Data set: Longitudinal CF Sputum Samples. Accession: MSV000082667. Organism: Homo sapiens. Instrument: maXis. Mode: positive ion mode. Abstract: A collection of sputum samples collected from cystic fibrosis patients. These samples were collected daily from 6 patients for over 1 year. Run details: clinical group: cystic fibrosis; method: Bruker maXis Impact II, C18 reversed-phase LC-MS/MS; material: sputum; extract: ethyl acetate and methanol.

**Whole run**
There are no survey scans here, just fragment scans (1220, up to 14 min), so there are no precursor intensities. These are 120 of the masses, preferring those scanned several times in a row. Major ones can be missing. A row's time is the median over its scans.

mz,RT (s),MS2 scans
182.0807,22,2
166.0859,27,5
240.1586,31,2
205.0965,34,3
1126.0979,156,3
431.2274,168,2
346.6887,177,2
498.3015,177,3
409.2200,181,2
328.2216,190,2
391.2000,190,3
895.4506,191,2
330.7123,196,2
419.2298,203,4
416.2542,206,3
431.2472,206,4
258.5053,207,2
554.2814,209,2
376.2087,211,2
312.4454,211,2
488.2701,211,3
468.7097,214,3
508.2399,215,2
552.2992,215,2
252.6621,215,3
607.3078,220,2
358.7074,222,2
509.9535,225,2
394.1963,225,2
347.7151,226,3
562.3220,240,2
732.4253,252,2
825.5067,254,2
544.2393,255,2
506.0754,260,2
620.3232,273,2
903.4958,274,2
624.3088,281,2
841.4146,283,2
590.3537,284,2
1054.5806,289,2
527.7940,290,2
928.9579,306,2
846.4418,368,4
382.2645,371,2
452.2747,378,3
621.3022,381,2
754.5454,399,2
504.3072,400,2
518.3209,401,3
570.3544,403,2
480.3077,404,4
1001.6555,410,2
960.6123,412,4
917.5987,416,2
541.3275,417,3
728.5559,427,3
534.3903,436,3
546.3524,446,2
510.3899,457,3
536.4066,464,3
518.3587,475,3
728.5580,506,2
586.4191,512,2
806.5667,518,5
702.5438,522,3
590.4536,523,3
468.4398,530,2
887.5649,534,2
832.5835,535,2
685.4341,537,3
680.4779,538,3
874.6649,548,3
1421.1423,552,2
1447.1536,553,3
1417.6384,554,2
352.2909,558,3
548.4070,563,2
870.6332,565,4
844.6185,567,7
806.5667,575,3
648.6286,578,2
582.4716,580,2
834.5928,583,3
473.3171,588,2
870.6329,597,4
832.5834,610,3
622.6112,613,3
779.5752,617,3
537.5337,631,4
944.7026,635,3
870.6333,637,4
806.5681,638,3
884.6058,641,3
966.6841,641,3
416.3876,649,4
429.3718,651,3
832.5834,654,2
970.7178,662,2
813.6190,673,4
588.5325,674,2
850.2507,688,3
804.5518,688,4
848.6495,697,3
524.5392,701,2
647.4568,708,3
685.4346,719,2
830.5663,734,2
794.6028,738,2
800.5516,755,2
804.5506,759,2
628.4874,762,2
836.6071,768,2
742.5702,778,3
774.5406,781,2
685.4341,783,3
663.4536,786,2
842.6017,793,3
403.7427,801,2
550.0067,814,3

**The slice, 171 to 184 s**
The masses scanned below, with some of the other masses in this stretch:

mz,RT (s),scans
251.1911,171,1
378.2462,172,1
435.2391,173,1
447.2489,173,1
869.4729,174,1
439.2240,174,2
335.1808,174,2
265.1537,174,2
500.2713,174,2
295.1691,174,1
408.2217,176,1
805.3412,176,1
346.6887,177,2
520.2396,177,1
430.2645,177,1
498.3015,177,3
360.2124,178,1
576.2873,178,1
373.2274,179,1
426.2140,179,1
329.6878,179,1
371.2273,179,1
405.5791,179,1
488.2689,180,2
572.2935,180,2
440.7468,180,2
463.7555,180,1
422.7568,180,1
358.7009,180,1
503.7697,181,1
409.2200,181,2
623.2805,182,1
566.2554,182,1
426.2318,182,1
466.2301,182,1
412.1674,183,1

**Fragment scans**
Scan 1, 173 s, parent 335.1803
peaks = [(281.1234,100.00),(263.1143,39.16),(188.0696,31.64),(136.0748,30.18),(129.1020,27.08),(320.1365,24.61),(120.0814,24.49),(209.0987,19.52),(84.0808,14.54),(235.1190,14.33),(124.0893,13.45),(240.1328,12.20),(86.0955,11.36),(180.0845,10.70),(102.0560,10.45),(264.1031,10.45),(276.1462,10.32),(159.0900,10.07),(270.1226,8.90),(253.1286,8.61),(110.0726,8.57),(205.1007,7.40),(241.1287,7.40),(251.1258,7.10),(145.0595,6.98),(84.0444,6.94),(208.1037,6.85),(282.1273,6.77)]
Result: Low-mass fragments fit 129.1020 C6H13N2O+, 84.0808 C5H10N+, 84.0444 C4H6NO+. No confident formula. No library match.

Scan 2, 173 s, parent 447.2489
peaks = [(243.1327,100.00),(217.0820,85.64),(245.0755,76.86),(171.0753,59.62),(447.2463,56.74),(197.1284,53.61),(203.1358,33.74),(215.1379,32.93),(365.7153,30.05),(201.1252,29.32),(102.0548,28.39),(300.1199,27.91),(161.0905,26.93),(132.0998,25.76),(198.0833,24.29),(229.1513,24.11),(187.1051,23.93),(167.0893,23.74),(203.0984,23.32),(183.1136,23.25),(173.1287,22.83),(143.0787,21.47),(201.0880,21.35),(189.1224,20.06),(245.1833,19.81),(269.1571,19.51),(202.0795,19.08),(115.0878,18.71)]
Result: Low-mass fragments fit 171.0753 C7H11N2O3+, 102.0548 C4H8NO2+. No confident formula. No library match.

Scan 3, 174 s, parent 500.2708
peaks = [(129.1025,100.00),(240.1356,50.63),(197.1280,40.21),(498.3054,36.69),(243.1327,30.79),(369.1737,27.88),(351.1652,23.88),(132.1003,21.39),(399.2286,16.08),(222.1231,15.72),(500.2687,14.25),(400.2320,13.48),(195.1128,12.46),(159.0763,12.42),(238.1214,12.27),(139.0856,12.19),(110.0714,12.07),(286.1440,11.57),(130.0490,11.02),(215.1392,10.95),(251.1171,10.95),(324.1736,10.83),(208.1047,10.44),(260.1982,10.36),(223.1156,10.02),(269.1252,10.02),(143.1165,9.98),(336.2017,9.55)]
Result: Ion formula probably C22H38N5O8+.
Fragment ions: 110.0714 = C5H8N3+; 129.1025 = C6H13N2O+; 130.0490 = C5H8NO3+; 139.0856 = C7H11N2O+; 143.1165 = C7H15N2O+; 159.0763 = C6H11N2O3+; 195.1128 = C10H15N2O2+; 197.1280 = C10H17N2O2+; 215.1392 = C10H19N2O3+; 222.1231 = C11H16N3O2+; 238.1214 = C16H16NO+; 243.1327 = C11H19N2O4+; 251.1171 = C16H15N2O+; 269.1252 = C13H19NO5+•; 336.2017 = C16H26N5O3+; 351.1652 = C16H23N4O5+; 500.2687 = precursor

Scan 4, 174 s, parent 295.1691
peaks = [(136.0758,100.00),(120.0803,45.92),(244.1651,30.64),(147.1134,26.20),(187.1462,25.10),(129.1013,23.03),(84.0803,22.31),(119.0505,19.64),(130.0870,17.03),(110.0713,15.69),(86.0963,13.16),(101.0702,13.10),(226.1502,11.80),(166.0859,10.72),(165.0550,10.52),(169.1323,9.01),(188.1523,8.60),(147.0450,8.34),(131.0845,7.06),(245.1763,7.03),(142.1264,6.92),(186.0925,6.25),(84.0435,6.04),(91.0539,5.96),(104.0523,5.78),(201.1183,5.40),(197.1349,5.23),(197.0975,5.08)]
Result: Low-mass fragments fit 129.1013 C6H13N2O+, 120.0803 C8H10N+, 110.0713 C5H8N3+, 101.0702 C4H9N2O+, 91.0539 C7H7+, 86.0963 C5H12N+, 84.0803 C5H10N+. No confident formula. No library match.

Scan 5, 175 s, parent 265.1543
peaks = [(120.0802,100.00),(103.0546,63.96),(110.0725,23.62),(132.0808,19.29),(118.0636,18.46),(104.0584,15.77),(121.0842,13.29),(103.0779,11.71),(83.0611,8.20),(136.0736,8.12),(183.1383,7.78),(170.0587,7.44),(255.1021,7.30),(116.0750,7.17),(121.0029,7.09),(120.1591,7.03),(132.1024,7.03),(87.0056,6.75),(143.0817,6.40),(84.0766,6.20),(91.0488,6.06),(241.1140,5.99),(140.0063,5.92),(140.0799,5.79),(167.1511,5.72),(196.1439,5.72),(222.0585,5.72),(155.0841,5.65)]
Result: Likely formula C14H20N2O3 ([M+H]+, ion C14H21N2O3+). Class: Carboxylic acids and derivatives.
Fragment ions: 83.0611 = C4H7N2+; 103.0546 = C8H7+; 120.0802 = C8H10N+; 132.0808 = C9H10N+; 132.1024 = C6H14NO2+; 143.0817 = C6H11N2O2+; 155.0841 = C12H11+; 170.0587 = C11H8NO+

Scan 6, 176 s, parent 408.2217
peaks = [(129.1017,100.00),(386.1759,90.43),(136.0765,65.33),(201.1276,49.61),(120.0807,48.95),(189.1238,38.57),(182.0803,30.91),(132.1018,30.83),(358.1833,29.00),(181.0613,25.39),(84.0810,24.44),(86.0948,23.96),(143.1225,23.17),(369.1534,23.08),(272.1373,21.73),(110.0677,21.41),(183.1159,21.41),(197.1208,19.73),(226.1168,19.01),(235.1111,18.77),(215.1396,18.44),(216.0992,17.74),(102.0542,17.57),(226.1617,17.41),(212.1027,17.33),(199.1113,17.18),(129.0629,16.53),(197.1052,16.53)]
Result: Low-mass fragments fit 132.1018 C6H14NO2+, 129.1017 C6H13N2O+, 120.0807 C8H10N+, 102.0542 C4H8NO2+, 84.0810 C5H10N+. No confident formula. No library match.

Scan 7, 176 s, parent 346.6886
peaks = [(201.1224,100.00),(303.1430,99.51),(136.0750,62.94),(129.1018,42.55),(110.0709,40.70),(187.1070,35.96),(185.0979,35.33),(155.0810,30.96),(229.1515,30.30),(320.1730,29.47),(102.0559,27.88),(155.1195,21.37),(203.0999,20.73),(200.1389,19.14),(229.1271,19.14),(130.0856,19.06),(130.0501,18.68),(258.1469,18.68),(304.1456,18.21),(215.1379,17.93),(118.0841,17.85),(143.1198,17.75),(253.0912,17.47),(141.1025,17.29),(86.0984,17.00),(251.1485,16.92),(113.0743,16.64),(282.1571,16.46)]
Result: Low-mass fragments fit 136.0750 C8H10NO+, 130.0856 C6H12NO2+, 129.1018 C6H13N2O+, 110.0709 C5H8N3+. No confident formula. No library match.

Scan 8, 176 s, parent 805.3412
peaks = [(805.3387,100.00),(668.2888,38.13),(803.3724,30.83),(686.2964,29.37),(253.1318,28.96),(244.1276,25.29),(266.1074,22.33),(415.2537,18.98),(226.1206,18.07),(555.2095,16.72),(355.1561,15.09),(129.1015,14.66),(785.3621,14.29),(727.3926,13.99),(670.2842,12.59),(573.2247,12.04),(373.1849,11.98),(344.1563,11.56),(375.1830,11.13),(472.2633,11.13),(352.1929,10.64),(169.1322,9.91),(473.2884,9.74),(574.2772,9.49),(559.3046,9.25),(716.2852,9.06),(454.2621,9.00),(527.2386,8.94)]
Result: Low-mass fragments fit 129.1015 C6H13N2O+. No confident formula. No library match.

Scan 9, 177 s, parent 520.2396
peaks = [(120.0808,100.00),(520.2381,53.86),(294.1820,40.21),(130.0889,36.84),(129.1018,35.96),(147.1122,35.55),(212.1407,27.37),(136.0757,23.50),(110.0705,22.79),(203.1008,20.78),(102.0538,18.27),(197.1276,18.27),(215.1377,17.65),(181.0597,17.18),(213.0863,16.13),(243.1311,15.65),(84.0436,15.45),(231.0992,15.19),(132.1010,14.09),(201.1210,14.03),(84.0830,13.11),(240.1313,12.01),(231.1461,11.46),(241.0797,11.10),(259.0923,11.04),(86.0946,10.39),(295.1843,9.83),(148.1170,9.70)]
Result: Low-mass fragments fit 147.1122 C6H15N2O2+, 132.1010 C6H14NO2+, 129.1018 C6H13N2O+, 120.0808 C8H10N+, 110.0705 C5H8N3+, 84.0436 C4H6NO+. No confident formula. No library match.

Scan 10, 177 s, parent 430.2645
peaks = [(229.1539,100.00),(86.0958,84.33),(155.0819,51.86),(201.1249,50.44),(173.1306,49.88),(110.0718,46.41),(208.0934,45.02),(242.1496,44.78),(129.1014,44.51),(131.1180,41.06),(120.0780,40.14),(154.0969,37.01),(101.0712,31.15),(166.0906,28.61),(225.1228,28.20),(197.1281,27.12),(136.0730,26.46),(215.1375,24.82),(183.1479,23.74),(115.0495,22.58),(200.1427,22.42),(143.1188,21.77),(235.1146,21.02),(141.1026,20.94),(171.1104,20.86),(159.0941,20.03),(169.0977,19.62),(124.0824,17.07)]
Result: Low-mass fragments fit 154.0969 C7H12N3O+, 129.1014 C6H13N2O+, 115.0495 C4H7N2O2+, 86.0958 C5H12N+. No confident formula. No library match.

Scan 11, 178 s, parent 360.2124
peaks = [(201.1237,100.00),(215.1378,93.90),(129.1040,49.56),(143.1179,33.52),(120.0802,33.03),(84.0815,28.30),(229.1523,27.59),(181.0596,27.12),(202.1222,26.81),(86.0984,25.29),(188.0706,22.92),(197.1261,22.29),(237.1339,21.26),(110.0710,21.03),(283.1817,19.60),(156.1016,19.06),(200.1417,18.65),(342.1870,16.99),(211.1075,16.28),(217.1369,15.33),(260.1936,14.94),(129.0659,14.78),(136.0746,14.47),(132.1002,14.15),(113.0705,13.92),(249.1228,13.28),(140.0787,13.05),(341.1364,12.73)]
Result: Ion formula probably C16H30N3O6+. This scan alone may not settle the call.

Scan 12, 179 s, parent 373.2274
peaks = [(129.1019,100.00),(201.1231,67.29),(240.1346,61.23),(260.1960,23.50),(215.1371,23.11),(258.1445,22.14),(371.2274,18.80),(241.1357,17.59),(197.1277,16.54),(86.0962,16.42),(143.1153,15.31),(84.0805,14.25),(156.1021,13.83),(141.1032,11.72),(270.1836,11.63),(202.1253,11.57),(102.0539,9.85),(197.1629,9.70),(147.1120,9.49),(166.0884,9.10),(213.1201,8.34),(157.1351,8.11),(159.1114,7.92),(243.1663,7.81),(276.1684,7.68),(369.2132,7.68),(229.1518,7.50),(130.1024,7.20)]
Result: Low-mass fragments fit 147.1120 C6H15N2O2+, 129.1019 C6H13N2O+, 86.0962 C5H12N+, 84.0805 C5H10N+. No confident formula. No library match.

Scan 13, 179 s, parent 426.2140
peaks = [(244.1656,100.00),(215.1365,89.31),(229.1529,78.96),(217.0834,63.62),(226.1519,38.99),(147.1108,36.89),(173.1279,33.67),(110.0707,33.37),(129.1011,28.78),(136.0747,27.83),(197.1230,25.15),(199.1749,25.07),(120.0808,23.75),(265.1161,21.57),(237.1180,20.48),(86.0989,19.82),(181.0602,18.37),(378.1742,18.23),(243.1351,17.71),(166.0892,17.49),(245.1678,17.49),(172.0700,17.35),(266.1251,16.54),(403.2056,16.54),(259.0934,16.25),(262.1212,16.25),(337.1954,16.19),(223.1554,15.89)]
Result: Low-mass fragments fit 173.1279 C8H17N2O2+, 136.0747 C8H10NO+, 120.0808 C8H10N+, 110.0707 C5H8N3+. No confident formula. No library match.

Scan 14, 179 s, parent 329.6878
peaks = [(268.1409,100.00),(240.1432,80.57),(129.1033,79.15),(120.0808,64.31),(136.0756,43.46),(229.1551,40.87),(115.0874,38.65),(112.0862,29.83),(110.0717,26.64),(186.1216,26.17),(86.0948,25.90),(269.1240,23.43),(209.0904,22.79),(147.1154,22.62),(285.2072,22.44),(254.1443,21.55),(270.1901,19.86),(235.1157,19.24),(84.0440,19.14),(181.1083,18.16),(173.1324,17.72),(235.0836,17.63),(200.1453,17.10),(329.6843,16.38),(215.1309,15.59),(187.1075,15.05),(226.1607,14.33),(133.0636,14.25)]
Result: Low-mass fragments fit 120.0808 C8H10N+, 112.0862 C5H10N3+, 84.0440 C4H6NO+. No confident formula. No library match.

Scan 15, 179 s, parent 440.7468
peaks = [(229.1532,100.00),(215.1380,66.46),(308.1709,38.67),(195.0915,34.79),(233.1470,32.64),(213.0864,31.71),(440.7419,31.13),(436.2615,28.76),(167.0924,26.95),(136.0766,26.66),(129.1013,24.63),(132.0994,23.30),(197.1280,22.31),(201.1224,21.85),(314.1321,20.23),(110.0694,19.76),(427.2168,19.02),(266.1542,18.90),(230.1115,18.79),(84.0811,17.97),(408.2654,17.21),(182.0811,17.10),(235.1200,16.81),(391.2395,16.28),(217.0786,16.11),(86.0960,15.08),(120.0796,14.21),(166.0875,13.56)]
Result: Low-mass fragments fit 167.0924 C7H11N4O+, 129.1013 C6H13N2O+, 86.0960 C5H12N+. No confident formula. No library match.

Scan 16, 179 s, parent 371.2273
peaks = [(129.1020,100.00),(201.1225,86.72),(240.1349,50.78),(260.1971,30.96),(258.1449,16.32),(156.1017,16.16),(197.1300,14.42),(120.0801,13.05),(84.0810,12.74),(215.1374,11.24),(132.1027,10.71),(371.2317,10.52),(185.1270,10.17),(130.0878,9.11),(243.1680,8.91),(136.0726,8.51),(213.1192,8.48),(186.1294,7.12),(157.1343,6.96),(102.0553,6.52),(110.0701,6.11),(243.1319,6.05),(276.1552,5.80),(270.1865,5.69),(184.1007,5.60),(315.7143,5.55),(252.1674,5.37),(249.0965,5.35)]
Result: Composition C17H31N4O5+; not identified further. This scan alone may not settle the call.
Fragment ions: 84.0810 = C5H10N+; 102.0553 = C4H8NO2+; 110.0701 = C5H8N3+; 120.0801 = C8H10N+; 129.1020 = C6H13N2O+; 156.1017 = C8H14NO2+; 185.1270 = C9H17N2O2+; 201.1225 = C9H17N2O3+; 213.1192 = C5H17N4O5+; 215.1374 = C10H19N2O3+; 240.1349 = C13H20O4+•; 276.1552 = C11H22N3O5+; 371.2317 = precursor
Candidates, with the chance of each: Glu-Lys-Leu, CC(C)CC(NC(=O)C(CCCCN)NC(=O)C(N)CCC(=O)O)C(=O)O as [M+H-H2O]+ 4%; CC(C)CC(NC(=O)C(CCCCN)NC(=O)C1CCC(=O)N1)C(=O)O as [M+H]+ (in silico) 3%; Glu-Lys-Ile, CCC(C)C(NC(=O)C(CCCCN)NC(=O)C(N)CCC(=O)O)C(=O)O as [M+H-H2O]+ 3%; something else 90%

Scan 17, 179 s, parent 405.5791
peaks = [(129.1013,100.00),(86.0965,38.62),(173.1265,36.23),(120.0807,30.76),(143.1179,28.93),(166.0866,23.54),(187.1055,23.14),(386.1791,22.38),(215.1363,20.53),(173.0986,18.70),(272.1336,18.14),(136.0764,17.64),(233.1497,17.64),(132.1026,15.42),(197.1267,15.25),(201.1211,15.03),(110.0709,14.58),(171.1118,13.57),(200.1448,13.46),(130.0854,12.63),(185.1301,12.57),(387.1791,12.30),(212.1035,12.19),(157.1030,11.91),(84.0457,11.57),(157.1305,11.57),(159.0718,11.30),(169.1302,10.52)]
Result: Low-mass fragments fit 171.1118 C8H15N2O2+, 130.0854 C6H12NO2+, 129.1013 C6H13N2O+, 120.0807 C8H10N+, 110.0709 C5H8N3+, 86.0965 C5H12N+. No confident formula. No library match.

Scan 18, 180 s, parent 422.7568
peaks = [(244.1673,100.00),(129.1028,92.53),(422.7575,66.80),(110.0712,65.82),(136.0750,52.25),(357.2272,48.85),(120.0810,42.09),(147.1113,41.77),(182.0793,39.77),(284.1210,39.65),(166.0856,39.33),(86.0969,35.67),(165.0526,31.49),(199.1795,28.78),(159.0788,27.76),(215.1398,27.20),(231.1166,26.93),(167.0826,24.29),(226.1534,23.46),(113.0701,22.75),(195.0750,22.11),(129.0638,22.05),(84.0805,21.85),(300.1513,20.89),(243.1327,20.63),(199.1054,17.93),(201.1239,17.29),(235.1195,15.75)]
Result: Low-mass fragments fit 166.0856 C9H12NO2+, 136.0750 C8H10NO+, 113.0701 C5H9N2O+, 110.0712 C5H8N3+, 84.0805 C5H10N+. No confident formula. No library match.

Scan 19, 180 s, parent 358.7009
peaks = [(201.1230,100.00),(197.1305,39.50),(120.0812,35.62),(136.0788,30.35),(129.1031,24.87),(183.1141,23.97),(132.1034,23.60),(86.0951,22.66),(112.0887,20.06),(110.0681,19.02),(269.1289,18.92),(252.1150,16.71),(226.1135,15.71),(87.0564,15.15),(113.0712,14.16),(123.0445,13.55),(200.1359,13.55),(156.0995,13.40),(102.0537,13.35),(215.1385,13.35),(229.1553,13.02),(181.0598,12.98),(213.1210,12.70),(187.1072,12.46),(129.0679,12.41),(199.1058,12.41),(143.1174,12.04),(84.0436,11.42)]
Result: Low-mass fragments fit 143.1174 C7H15N2O+, 84.0436 C4H6NO+. No confident formula. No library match.

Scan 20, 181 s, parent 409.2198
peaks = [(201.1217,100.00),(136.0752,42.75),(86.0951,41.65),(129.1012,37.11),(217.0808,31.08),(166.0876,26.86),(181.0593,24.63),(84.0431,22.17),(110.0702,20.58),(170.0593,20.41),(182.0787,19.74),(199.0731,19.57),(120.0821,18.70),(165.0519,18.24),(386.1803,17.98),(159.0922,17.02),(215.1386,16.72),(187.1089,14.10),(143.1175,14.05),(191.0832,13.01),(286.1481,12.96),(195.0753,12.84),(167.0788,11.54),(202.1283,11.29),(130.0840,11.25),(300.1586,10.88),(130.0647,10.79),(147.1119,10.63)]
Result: Low-mass fragments fit 147.1119 C6H15N2O2+, 143.1175 C7H15N2O+, 136.0752 C8H10NO+, 130.0647 C9H8N+. No confident formula. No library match.

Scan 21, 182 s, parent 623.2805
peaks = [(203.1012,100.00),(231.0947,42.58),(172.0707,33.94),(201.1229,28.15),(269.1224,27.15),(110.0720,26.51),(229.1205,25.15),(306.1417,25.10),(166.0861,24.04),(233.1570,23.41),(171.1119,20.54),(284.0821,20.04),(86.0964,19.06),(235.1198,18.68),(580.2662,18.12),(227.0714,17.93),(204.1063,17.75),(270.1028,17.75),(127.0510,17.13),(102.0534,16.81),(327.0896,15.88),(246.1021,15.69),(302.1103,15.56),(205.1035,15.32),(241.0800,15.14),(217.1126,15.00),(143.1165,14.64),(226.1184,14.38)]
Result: Low-mass fragments fit 172.0707 C6H10N3O3+, 171.1119 C8H15N2O2+, 166.0861 C9H12NO2+, 86.0964 C5H12N+. No confident formula. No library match.

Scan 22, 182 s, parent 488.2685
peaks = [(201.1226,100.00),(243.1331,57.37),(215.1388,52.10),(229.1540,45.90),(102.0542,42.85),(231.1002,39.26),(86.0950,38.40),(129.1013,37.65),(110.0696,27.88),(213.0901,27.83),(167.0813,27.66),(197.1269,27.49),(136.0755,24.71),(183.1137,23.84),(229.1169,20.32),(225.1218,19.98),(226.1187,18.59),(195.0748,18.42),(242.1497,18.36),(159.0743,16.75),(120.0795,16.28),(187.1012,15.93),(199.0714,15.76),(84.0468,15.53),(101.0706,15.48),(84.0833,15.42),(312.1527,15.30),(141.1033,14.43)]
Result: Low-mass fragments fit 167.0813 C8H11N2O2+, 136.0755 C8H10NO+, 102.0542 C4H8NO2+, 101.0706 C4H9N2O+. No confident formula. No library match.

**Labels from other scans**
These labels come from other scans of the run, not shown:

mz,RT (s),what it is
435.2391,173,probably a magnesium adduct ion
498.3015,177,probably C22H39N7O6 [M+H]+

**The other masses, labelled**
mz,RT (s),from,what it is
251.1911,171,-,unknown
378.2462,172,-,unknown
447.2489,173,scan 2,unknown
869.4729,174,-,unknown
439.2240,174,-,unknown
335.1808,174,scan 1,unknown
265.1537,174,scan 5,probably C14H20N2O3 [M+H]+
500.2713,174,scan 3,tentatively C22H38N5O8+
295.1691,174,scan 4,unknown
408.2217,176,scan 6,unknown
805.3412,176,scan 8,unknown
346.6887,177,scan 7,unknown
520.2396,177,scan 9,unknown
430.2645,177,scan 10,unknown
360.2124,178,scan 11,tentatively C16H30N3O6+
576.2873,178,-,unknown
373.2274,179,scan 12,unknown
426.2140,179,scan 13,unknown
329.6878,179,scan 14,unknown
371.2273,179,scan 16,probably C17H31N4O5+
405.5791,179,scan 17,unknown
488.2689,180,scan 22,unknown
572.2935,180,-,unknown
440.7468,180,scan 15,unknown
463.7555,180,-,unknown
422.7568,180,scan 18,unknown
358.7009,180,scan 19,unknown
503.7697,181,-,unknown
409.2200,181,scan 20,unknown
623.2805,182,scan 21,unknown
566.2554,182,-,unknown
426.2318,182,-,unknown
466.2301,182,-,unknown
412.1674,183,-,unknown